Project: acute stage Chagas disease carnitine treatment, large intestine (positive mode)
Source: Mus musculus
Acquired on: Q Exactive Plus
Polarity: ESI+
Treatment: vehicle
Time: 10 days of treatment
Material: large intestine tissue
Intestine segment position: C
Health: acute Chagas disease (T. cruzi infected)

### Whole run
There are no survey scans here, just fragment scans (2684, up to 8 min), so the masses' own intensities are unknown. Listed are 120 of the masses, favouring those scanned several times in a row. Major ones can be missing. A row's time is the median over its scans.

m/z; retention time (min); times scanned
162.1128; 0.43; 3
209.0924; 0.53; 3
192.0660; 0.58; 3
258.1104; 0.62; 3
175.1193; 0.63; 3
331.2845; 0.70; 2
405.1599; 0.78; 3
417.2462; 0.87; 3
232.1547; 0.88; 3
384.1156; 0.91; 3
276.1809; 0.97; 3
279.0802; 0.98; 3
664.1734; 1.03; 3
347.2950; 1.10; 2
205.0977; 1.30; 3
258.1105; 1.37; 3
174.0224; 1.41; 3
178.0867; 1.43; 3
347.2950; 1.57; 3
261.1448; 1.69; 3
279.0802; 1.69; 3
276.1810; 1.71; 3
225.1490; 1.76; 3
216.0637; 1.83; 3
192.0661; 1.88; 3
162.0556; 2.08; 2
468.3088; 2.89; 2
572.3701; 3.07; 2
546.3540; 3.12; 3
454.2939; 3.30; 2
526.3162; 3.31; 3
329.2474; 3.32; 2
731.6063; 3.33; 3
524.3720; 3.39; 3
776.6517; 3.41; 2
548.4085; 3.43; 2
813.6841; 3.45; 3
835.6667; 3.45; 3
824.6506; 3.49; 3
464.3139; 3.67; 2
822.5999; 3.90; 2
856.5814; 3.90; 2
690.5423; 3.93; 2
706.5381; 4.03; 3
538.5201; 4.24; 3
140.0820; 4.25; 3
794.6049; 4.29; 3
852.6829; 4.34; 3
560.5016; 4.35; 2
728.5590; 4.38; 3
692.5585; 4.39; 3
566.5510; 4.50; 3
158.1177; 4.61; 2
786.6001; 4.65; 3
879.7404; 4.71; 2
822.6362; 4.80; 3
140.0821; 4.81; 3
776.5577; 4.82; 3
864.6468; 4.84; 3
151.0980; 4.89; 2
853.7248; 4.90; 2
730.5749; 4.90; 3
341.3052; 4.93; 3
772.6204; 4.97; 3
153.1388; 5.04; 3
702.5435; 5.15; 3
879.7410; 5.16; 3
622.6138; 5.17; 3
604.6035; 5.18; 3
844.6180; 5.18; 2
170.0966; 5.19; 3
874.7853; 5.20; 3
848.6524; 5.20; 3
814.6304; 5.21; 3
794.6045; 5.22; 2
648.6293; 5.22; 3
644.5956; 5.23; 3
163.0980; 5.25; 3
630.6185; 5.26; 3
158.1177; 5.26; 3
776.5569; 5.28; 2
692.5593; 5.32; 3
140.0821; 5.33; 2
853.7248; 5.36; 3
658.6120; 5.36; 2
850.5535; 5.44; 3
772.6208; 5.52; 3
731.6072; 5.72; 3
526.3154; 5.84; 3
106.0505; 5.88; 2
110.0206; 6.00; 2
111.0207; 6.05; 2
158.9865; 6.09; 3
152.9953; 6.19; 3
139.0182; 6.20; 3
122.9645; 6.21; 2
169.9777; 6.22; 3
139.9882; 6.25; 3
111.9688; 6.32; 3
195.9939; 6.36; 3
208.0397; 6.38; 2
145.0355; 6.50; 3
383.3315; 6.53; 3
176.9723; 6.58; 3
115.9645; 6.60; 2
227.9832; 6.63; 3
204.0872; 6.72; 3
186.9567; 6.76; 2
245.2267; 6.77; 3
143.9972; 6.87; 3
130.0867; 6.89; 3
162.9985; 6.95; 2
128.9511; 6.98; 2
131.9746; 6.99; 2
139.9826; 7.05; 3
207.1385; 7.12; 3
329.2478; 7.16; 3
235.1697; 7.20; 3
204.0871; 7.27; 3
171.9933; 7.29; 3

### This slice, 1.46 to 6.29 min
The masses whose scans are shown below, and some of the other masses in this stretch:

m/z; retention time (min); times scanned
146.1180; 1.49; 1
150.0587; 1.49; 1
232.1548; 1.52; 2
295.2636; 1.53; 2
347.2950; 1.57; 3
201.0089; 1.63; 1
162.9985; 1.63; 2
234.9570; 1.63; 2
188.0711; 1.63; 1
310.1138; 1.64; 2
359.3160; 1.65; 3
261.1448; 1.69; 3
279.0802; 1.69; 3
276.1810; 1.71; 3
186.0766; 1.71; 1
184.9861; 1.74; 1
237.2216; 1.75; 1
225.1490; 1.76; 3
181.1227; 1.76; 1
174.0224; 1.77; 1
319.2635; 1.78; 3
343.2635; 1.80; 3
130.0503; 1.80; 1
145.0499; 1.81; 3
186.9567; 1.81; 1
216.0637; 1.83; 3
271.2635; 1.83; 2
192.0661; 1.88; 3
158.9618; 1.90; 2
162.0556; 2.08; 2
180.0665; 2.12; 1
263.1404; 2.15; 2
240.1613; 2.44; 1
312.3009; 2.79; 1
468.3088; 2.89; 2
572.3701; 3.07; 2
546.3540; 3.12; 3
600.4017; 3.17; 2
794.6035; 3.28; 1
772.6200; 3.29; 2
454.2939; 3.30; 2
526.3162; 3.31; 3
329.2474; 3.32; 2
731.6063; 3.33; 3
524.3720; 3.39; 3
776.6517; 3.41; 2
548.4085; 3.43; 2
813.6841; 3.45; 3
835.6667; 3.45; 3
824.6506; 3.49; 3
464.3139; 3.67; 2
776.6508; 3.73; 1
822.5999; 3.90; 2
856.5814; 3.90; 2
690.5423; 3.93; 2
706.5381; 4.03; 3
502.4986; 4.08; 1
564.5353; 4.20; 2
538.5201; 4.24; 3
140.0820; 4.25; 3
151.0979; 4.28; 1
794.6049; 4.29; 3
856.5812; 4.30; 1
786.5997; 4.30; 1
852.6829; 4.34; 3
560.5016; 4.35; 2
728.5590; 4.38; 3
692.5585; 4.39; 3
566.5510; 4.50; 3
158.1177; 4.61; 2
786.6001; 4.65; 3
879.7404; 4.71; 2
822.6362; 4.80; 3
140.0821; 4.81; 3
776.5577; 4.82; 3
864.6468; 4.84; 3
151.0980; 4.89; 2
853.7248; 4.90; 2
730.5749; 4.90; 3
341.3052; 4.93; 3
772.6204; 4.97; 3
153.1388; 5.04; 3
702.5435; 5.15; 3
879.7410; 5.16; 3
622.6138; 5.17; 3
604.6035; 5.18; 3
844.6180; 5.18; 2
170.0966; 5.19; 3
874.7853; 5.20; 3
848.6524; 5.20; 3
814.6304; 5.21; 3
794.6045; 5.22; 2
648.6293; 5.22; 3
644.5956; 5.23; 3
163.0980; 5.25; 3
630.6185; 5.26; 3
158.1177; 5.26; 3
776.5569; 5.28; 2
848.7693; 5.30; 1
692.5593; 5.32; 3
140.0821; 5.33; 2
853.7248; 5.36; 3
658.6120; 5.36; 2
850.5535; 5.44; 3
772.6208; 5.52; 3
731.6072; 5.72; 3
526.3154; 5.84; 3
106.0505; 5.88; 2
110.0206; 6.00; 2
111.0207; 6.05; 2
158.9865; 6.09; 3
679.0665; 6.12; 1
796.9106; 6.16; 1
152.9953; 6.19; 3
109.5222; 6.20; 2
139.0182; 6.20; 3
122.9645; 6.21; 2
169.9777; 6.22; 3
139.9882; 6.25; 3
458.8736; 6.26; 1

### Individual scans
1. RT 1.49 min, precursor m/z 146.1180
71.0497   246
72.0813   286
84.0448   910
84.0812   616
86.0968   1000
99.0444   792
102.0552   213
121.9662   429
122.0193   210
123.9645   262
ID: The ion is C7H16NO2+.
Assigned peaks: 71.0497: C4H7O+; 72.0813: C4H10N+; 84.0448: C4H6NO+; 84.0812: C5H10N+; 86.0968: C5H12N+; 102.0552: C4H8NO2+

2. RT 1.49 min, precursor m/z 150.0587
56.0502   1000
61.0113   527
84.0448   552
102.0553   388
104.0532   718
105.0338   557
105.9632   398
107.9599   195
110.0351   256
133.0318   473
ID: The ion is C5H12NO2S+.
Assigned peaks: 56.0502: C3H6N+; 61.0113: C2H5S+; 84.0448: C4H6NO+; 102.0553: C4H8NO2+; 104.0532: C4H10NS+; 133.0318: C5H9O2S+

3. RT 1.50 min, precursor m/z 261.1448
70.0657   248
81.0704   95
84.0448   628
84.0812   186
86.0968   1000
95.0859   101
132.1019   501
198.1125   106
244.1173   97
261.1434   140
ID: C11H20N2O5, [M+H]+: gamma-Glutamylleucine or an isomer (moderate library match). CC(C)CC(N=C(O)CCC(N)C(=O)O)C(=O)O.
Assigned peaks: 84.0448: C4H6NO+; 86.0968: C5H12N+; 132.1019: C6H14NO2+; 198.1125: C10H16NO3+; 261.1434: C11H21N2O5+ precursor

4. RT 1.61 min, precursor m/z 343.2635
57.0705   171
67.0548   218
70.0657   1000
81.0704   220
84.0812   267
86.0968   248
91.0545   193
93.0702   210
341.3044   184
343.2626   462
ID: Small ions: 93.0702 C7H9+, 91.0545 C7H7+, 86.0968 C5H12N+, 84.0812 C5H10N+, 81.0704 C6H9+, 70.0657 C4H8N+, 67.0548 C5H7+, 57.0705 C4H9+. Possible markers: 91.0545 (benzyl or tropylium), 86.0968 (leucine or isoleucine immonium), 84.0812 (lysine or pipecolate immonium). No confident formula. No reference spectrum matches.

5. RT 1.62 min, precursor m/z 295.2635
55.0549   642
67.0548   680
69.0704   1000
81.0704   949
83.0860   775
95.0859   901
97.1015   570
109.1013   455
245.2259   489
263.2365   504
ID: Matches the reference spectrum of FA 18:1;O methyl ester: C19H36O3, ion [M+H-H2O]+.
Assigned peaks: 55.0549: C4H7+; 67.0548: C5H7+; 69.0704: C5H9+; 81.0704: C6H9+; 83.0860: C6H11+; 95.0859: C7H11+; 97.1015: C7H13+; 109.1013: C8H13+; 245.2259: C18H29+; 263.2365: C18H31O+

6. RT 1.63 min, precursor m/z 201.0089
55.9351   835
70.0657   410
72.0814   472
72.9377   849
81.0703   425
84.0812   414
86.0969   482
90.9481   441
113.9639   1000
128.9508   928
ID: Likely iron adduct ion: FeC7H10N2Na+.

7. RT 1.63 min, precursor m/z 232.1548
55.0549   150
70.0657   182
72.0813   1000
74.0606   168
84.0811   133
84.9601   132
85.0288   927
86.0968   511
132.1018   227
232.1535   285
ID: Level 3: CAR 4:0 | C11H21NO4 | [M+H]+.
Assigned peaks: 55.0549: C4H7+; 70.0657: C4H8N+; 72.0813: C4H10N+; 74.0606: C3H8NO+; 84.0811: C5H10N+; 85.0288: C4H5O2+; 86.0968: C5H12N+; 132.1018: C6H14NO2+; 232.1535: C11H22NO4+ precursor

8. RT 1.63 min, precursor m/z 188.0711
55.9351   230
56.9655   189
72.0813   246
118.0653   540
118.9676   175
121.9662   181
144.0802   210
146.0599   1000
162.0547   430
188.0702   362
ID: The ion is C11H10NO2+. A better scan would help confirm this.

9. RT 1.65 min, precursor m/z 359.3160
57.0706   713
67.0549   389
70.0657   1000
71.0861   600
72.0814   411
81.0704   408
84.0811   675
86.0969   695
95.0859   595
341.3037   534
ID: Small ions: 95.0859 C7H11+, 86.0969 C5H12N+, 84.0811 C5H10N+, 81.0704 C6H9+, 72.0814 C4H10N+, 71.0861 C5H11+, 70.0657 C4H8N+, 67.0549 C5H7+, 57.0706 C4H9+. Possible markers: 86.0969 (leucine or isoleucine immonium), 84.0811 (lysine or pipecolate immonium), 70.0657 (proline immonium). No confident formula. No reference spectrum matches.

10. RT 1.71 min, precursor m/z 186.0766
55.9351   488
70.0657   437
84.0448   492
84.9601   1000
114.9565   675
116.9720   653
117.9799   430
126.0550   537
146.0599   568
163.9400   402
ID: Best ion formula, uncertain: C8H12NO4+. A better scan would help confirm this. Much of the strong signal is not assigned to this ion.

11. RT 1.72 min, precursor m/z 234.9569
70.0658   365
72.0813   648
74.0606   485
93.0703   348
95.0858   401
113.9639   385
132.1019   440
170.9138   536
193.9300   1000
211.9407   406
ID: Reads as inorganic or metal-containing ion. A better scan would help confirm this.

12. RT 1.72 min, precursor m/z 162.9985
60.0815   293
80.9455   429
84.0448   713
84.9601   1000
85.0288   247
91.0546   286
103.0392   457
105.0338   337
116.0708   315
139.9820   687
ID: Reads as inorganic or metal-containing ion. A better scan would help confirm this.

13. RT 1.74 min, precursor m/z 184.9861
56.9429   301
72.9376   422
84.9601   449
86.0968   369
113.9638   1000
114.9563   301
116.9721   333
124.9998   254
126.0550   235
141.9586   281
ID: Reads as inorganic or metal-containing ion.

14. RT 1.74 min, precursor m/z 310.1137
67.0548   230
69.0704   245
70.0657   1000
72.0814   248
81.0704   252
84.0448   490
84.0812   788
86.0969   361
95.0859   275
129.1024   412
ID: [M+H]+ of C11H19NO9; best candidate, uncertain: N-acetylneuraminate, CC(=O)NC1C(O)CC(O)(C(=O)O)OC1C(O)C(O)CO.
Assigned peaks: 67.0548: C5H7+; 69.0704: C5H9+; 70.0657: C4H8N+; 72.0814: C4H10N+; 81.0704: C6H9+; 84.0448: C4H6NO+; 84.0812: C5H10N+; 86.0969: C5H12N+; 95.0859: C7H11+
Structure candidates for C11H19NO9 [M+H]+, most likely first: 67% N-acetylneuraminate, CC(=O)NC1C(O)CC(O)(C(=O)O)OC1C(O)C(O)CO; 9% Aceneuramic acid, CC(=O)NC(C(O)CC(=O)C(=O)O)C(O)C(O)C(O)CO; 24% something else

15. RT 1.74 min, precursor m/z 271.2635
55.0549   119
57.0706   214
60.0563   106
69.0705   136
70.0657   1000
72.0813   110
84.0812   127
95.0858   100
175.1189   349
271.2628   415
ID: Small ions: 70.0657 C4H8N+, 69.0705 C5H9+, 57.0706 C4H9+, 55.0549 C4H7+. Possible markers: 70.0657 (proline immonium). No confident formula. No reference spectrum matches.

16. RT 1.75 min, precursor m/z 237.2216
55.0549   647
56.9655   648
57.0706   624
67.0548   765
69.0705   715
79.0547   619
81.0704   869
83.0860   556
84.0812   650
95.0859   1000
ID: Small ions: 95.0859 C7H11+, 83.0860 C6H11+, 81.0704 C6H9+, 79.0547 C6H7+, 69.0705 C5H9+, 67.0548 C5H7+, 57.0706 C4H9+, 55.0549 C4H7+. No confident formula. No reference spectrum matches.

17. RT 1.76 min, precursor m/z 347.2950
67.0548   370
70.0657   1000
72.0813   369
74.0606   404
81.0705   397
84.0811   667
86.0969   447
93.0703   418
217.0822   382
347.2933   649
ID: Small ions: 93.0703 C7H9+, 86.0969 C5H12N+, 84.0811 C5H10N+, 81.0705 C6H9+, 74.0606 C3H8NO+, 72.0813 C4H10N+, 70.0657 C4H8N+, 67.0548 C5H7+. Possible markers: 86.0969 (leucine or isoleucine immonium), 84.0811 (lysine or pipecolate immonium), 70.0657 (proline immonium). No confident formula. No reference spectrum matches.

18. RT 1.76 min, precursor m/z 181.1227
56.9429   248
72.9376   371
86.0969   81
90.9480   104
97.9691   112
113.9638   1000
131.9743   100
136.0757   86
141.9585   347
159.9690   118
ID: Best ion formula, uncertain: C11H17O2+. The call may need more than this one scan. Much of the strong signal is not assigned to this ion.

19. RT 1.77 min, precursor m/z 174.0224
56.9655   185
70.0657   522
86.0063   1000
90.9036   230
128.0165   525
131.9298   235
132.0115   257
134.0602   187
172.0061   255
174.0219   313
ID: Best ion formula, uncertain: C6H8NO3S+. A better scan would help confirm this.

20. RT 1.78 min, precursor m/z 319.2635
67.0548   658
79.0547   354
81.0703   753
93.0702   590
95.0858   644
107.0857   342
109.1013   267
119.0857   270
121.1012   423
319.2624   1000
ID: Small ions: 121.1012 C9H13+, 119.0857 C9H11+, 109.1013 C8H13+, 107.0857 C8H11+, 95.0858 C7H11+, 93.0702 C7H9+, 81.0703 C6H9+, 79.0547 C6H7+, 67.0548 C5H7+. No confident formula. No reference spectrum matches.

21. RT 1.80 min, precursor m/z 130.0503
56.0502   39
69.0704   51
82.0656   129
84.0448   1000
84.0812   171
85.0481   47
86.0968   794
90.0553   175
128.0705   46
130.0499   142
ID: [M+H]+ of C5H7NO3; probably Pyroglutamic acid, O=C1CCC(C(=O)O)N1 or a near isomer.
Assigned peaks: 84.0448: C4H6NO+; 130.0499: C5H8NO3+ precursor
Structure candidates for C5H7NO3 [M+H]+, most likely first: 39% Pyroglutamic acid, O=C1CCC(C(=O)O)N1; 3% 4-hydroxy-2,3-dihydro-1H-pyrrole-2-carboxylic acid, O=C(O)C1CC(O)=CN1; 58% something else

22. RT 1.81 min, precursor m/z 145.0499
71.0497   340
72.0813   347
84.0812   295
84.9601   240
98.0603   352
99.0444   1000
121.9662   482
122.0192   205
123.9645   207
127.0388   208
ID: Precursor loses H2O to 127.0388, CH2O2 to 99.0444, C2H2O3 to 71.0497. Small ions: 99.0444 C5H7O2+, 71.0497 C4H7O+. No confident formula. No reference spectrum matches.

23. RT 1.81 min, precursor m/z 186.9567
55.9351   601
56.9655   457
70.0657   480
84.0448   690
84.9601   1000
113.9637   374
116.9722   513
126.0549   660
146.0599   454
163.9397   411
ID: Reads as inorganic or metal-containing ion. A better scan would help confirm this.

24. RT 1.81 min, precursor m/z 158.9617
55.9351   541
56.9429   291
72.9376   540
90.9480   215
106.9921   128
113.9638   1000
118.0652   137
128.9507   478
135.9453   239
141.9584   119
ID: Reads as salt cluster ion.

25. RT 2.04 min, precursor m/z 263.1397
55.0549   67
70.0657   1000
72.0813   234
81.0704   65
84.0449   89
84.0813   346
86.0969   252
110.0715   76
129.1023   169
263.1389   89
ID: [M+H]+ of C14H18N2O3; probably Prolylyphenylalanine, O=C(O)C(Cc1ccccc1)NC(=O)C1CCCN1 or a near isomer.
Assigned peaks: 55.0549: C4H7+; 70.0657: C4H8N+; 72.0813: C4H10N+; 81.0704: C6H9+; 84.0449: C4H6NO+; 84.0813: C5H10N+; 86.0969: C5H12N+; 129.1023: C6H13N2O+; 263.1389: C14H19N2O3+ precursor

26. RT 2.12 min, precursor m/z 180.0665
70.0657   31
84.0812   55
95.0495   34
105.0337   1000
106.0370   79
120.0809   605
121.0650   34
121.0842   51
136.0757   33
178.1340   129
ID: Likely Hippuric acid, O=C(O)CNC(=O)c1ccccc1 (C9H9NO3, [M+H]+). Class: Benzene and substituted derivatives.
Assigned peaks: 105.0337: C7H5O+ benzoyl
Structure candidates for C9H9NO3 [M+H]+, most likely first: 72% Hippuric acid, O=C(O)CNC(=O)c1ccccc1; 28% something else

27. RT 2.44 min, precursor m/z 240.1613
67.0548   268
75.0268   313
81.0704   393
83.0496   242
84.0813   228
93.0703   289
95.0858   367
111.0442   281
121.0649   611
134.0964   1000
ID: Best ion formula, uncertain: C13H22NO3+.
Assigned peaks: 67.0548: C5H7+; 81.0704: C6H9+; 83.0496: C5H7O+; 84.0813: C5H10N+; 93.0703: C7H9+; 95.0858: C7H11+; 111.0442: C6H7O2+; 121.0649: C8H9O+; 134.0964: C9H12N+

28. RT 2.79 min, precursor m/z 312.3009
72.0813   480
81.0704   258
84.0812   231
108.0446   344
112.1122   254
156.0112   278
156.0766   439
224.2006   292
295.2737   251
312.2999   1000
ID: Ion C18H38N3O+, likely [M+H]+ of C18H37N3O; structure open.
Assigned peaks: 72.0813: C4H10N+; 81.0704: C6H9+; 84.0812: C5H10N+; 108.0446: C6H6NO+; 112.1122: C7H14N+; 224.2006: C14H26NO+; 295.2737: C18H35N2O+; 312.2999: C18H38N3O+ precursor

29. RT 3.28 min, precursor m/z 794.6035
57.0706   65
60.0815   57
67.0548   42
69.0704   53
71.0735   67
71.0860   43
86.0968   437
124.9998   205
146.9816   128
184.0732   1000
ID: Best ion formula, uncertain: C44H86NNaO7P+. Class: Glycerophospholipids. Another ion of the same compound would help confirm this.
Assigned peaks: 57.0706: C4H9+; 60.0815: C3H10N+; 67.0548: C5H7+; 69.0704: C5H9+; 71.0860: C5H11+; 86.0968: C5H12N+; 146.9816: C2H5NaO4P+

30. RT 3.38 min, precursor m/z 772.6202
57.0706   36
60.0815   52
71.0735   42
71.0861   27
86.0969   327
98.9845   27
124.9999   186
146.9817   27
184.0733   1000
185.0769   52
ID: Lipid PC O-36:2 (C44H86NO7P, [M+H]+); chains and positions are not fixed.
Assigned peaks: 60.0815: C3H10N+; 86.0969: C5H12N+; 124.9999: C2H6O4P+; 184.0733: C5H15NO4P+

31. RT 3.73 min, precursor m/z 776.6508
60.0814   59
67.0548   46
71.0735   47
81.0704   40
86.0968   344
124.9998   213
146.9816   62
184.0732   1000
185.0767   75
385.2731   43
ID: Probably PC O-36:0, C44H90NO7P, as [M+H]+.
Assigned peaks: 60.0814: C3H10N+; 67.0548: C5H7+; 81.0704: C6H9+; 86.0968: C5H12N+; 124.9998: C2H6O4P+; 184.0732: C5H15NO4P+

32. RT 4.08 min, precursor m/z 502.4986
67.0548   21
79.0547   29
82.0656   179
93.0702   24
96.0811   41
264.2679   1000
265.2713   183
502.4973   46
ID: The ion is C34H64NO+.

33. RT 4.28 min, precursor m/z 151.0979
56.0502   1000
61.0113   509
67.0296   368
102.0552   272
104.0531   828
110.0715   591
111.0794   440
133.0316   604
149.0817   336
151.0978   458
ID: The ion is C7H11N4+.
Assigned peaks: 56.0502: C3H6N+; 67.0296: C3H3N2+; 110.0715: C5H8N3+; 151.0978: C7H11N4+ precursor

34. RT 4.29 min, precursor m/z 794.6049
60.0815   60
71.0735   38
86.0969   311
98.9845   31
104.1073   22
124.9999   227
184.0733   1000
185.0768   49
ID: Lipid: PC O-38:5 (C46H84NO7P, [M+H]+).
Assigned peaks: 60.0815: C3H10N+; 86.0969: C5H12N+; 124.9999: C2H6O4P+; 184.0733: C5H15NO4P+

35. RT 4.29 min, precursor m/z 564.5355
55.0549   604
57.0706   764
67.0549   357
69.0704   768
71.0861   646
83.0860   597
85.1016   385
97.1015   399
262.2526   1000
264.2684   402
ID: ceramide; Cer 36:2;O2; C36H69NO3; [M+H]+.
Assigned peaks: 55.0549: C4H7+; 57.0706: C4H9+; 67.0549: C5H7+; 69.0704: C5H9+; 71.0861: C5H11+; 83.0860: C6H11+; 85.1016: C6H13+; 97.1015: C7H13+; 262.2526: C18H32N+; 264.2684: C18H34N+

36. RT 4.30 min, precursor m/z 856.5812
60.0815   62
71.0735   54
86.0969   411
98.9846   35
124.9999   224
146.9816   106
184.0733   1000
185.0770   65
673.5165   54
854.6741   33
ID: Lipid PC 42:9 (C50H82NO8P, [M+H]+); chains and positions are not fixed.
Assigned peaks: 60.0815: C3H10N+; 86.0969: C5H12N+; 124.9999: C2H6O4P+; 184.0733: C5H15NO4P+; 673.5165: C38H74O7P+

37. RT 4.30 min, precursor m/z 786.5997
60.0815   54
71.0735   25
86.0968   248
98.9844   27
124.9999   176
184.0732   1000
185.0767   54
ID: Level 3: PC 36:2 | C44H84NO8P | [M+H]+.
Assigned peaks: 60.0815: C3H10N+; 86.0968: C5H12N+; 124.9999: C2H6O4P+; 184.0732: C5H15NO4P+

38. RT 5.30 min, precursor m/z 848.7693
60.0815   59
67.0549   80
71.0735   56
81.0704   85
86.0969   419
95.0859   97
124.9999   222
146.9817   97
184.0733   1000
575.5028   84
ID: Small ions: 95.0859 C7H11+, 86.0969 C5H12N+, 81.0704 C6H9+, 67.0549 C5H7+, 60.0815 C3H10N+. No confident formula. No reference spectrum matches.

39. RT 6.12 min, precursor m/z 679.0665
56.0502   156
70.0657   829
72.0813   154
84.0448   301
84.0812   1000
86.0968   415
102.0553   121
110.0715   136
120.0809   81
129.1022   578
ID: Small ions: 120.0809 C8H10N+, 110.0715 C5H8N3+, 102.0553 C4H8NO2+, 86.0968 C5H12N+, 84.0812 C5H10N+, 84.0448 C4H6NO+, 72.0813 C4H10N+, 70.0657 C4H8N+, 56.0502 C3H6N+. Possible markers: 86.0968 (leucine or isoleucine immonium), 84.0812 (lysine or pipecolate immonium), 84.0448 (glutamate or glutamine fragment). No confident formula. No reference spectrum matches.

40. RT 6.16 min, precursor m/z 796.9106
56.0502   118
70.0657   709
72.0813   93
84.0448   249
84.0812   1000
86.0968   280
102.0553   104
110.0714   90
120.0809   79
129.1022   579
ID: Small ions: 120.0809 C8H10N+, 110.0714 C5H8N3+, 102.0553 C4H8NO2+, 86.0968 C5H12N+, 84.0812 C5H10N+, 84.0448 C4H6NO+, 72.0813 C4H10N+, 70.0657 C4H8N+, 56.0502 C3H6N+. Possible markers: 84.0812 (lysine or pipecolate immonium), 84.0448 (glutamate or glutamine fragment), 70.0657 (proline immonium). No confident formula. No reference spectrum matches.

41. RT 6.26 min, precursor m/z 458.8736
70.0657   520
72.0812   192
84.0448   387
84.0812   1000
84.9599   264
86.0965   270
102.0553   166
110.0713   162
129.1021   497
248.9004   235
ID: Reads as inorganic or metal-containing ion. A better scan would help confirm this.

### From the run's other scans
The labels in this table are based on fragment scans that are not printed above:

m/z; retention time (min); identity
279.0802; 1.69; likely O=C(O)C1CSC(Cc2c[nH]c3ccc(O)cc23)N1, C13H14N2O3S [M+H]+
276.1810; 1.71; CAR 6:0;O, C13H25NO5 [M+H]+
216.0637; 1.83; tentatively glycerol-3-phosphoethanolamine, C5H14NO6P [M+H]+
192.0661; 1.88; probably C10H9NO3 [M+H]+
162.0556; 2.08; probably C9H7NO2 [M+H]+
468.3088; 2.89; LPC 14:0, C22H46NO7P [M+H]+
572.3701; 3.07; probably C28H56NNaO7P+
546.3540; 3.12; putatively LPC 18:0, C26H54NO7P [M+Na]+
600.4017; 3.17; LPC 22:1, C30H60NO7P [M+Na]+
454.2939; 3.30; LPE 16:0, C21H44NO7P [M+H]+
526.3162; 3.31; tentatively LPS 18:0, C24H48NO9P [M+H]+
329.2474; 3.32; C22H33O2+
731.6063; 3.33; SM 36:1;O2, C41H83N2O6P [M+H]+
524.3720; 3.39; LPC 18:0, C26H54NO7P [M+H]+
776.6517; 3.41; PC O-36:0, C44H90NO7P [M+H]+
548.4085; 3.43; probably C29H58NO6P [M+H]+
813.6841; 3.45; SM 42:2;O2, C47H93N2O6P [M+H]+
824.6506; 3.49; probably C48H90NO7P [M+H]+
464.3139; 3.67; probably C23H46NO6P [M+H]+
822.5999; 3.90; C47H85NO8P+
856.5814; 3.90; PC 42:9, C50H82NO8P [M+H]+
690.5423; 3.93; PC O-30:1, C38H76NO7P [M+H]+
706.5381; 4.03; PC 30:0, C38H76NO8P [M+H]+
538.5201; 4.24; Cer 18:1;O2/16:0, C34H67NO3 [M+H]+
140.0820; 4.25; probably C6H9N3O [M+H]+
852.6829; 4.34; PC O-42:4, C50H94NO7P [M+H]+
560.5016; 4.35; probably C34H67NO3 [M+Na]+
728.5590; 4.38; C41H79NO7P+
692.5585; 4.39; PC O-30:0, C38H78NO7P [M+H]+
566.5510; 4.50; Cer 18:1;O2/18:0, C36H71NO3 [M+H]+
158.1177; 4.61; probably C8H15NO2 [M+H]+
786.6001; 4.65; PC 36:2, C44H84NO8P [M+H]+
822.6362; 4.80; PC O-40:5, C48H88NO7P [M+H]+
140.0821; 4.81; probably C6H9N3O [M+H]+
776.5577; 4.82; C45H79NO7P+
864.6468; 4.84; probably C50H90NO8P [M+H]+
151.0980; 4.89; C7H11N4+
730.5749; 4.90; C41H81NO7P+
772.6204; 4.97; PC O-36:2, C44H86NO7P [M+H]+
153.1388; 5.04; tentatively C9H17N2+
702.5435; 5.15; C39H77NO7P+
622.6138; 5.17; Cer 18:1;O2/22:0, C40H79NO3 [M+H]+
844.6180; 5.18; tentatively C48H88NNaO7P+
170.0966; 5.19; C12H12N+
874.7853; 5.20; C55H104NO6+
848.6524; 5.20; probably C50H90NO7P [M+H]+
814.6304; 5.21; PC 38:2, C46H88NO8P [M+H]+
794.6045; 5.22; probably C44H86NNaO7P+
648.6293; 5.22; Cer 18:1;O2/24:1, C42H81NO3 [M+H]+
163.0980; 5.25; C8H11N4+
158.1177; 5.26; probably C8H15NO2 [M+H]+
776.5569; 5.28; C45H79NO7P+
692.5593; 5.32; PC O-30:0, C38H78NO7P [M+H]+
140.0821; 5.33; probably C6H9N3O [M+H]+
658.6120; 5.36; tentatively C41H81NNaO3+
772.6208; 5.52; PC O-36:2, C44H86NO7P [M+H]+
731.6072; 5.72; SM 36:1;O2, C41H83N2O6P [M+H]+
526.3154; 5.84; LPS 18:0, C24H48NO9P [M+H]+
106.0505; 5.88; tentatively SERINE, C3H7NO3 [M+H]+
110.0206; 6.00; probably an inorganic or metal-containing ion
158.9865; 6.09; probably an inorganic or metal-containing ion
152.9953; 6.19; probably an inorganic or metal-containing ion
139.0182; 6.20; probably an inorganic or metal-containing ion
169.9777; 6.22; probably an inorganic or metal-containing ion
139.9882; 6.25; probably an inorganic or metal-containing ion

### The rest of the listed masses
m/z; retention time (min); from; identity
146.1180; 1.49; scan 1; C7H16NO2+
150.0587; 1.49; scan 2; C5H12NO2S+
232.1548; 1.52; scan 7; CAR 4:0, C11H21NO4 [M+H]+
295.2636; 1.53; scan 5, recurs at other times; putatively FA 18:1;O methyl ester, C19H36O3 [M+H-H2O]+ (perhaps background, or a peak's tail)
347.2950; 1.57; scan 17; not assigned
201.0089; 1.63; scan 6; probably an iron adduct ion
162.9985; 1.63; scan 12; probably an inorganic or metal-containing ion
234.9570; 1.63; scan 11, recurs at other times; probably an inorganic or metal-containing ion (perhaps background, or a peak's tail)
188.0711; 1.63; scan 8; probably C11H10NO2+
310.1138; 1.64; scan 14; tentatively N-acetylneuraminate, C11H19NO9 [M+H]+
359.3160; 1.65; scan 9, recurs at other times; not assigned (perhaps background, or a peak's tail)
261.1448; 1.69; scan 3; tentatively gamma-Glutamylleucine or an isomer, C11H20N2O5 [M+H]+
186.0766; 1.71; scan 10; tentatively C8H12NO4+ (the spectrum may be mixed)
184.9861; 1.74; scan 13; probably an inorganic or metal-containing ion
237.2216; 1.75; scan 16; not assigned
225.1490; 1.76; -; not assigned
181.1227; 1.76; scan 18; tentatively C11H17O2+ (the spectrum may be mixed)
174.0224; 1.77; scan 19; tentatively C6H8NO3S+
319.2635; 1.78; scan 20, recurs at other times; not assigned (perhaps background, or a peak's tail)
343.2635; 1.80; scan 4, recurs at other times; not assigned (perhaps background, or a peak's tail)
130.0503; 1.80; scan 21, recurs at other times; likely Pyroglutamic acid or an isomer, C5H7NO3 [M+H]+ (perhaps background, or a peak's tail)
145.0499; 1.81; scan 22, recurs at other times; not assigned (perhaps background, or a peak's tail)
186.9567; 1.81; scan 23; probably an inorganic or metal-containing ion
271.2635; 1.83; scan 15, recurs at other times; not assigned (perhaps background, or a peak's tail)
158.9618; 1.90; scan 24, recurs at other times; probably a salt cluster ion (perhaps background, or a peak's tail)
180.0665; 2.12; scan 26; likely Hippuric acid, C9H9NO3 [M+H]+
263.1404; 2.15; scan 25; likely Prolylyphenylalanine or an isomer, C14H18N2O3 [M+H]+
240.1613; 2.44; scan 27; tentatively C13H22NO3+
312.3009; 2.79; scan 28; probably C18H37N3O [M+H]+
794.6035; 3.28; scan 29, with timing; probably [M+Na]+ of the molecule that gives 772.6200 (PC O-36:2)
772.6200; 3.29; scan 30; PC O-36:2, C44H86NO7P [M+H]+
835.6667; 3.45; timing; probably [M+Na]+ of the molecule that gives 813.6841 (SM 42:2;O2)
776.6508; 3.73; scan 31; likely PC O-36:0, C44H90NO7P [M+H]+
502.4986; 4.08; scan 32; probably C34H64NO+
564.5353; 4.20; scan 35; Cer 36:2;O2, C36H69NO3 [M+H]+
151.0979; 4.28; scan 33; C7H11N4+
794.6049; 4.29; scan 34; PC O-38:5, C46H84NO7P [M+H]+
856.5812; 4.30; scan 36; PC 42:9, C50H82NO8P [M+H]+
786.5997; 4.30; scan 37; PC 36:2, C44H84NO8P [M+H]+
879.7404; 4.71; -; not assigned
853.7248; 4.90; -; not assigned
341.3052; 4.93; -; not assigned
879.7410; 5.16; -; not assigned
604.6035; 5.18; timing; probably [M+H-H2O]+ of the molecule that gives 622.6138 (Cer 18:1;O2/22:0)
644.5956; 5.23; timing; probably [M+Na]+ of the molecule that gives 622.6138 (Cer 18:1;O2/22:0)
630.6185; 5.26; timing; probably [M+H-H2O]+ of the molecule that gives 648.6293 (Cer 18:1;O2/24:1)
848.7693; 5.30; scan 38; not assigned
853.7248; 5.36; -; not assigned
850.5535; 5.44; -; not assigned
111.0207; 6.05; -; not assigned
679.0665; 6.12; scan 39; not assigned
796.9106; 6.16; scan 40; not assigned
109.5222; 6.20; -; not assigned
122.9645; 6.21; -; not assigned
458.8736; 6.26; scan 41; probably an inorganic or metal-containing ion

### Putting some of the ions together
- At 3.29 min, 2 masses probably come from one molecule, PC O-36:2 (C44H86NO7P): 772.6200 [M+H]+ and 794.6035 [M+Na]+.
- At 3.45 min, 2 masses probably come from one molecule, SM 42:2;O2 (C47H93N2O6P): 813.6841 [M+H]+ and 835.6667 [M+Na]+.
- At 5.17 min, 3 masses probably come from one molecule, Cer 18:1;O2/22:0 (C40H79NO3): 622.6138 [M+H]+, 644.5956 [M+Na]+ and 604.6035 [M+H-H2O]+.
- At 5.22 min, 2 masses probably come from one molecule, Cer 18:1;O2/24:1 (C42H81NO3): 648.6293 [M+H]+ and 630.6185 [M+H-H2O]+.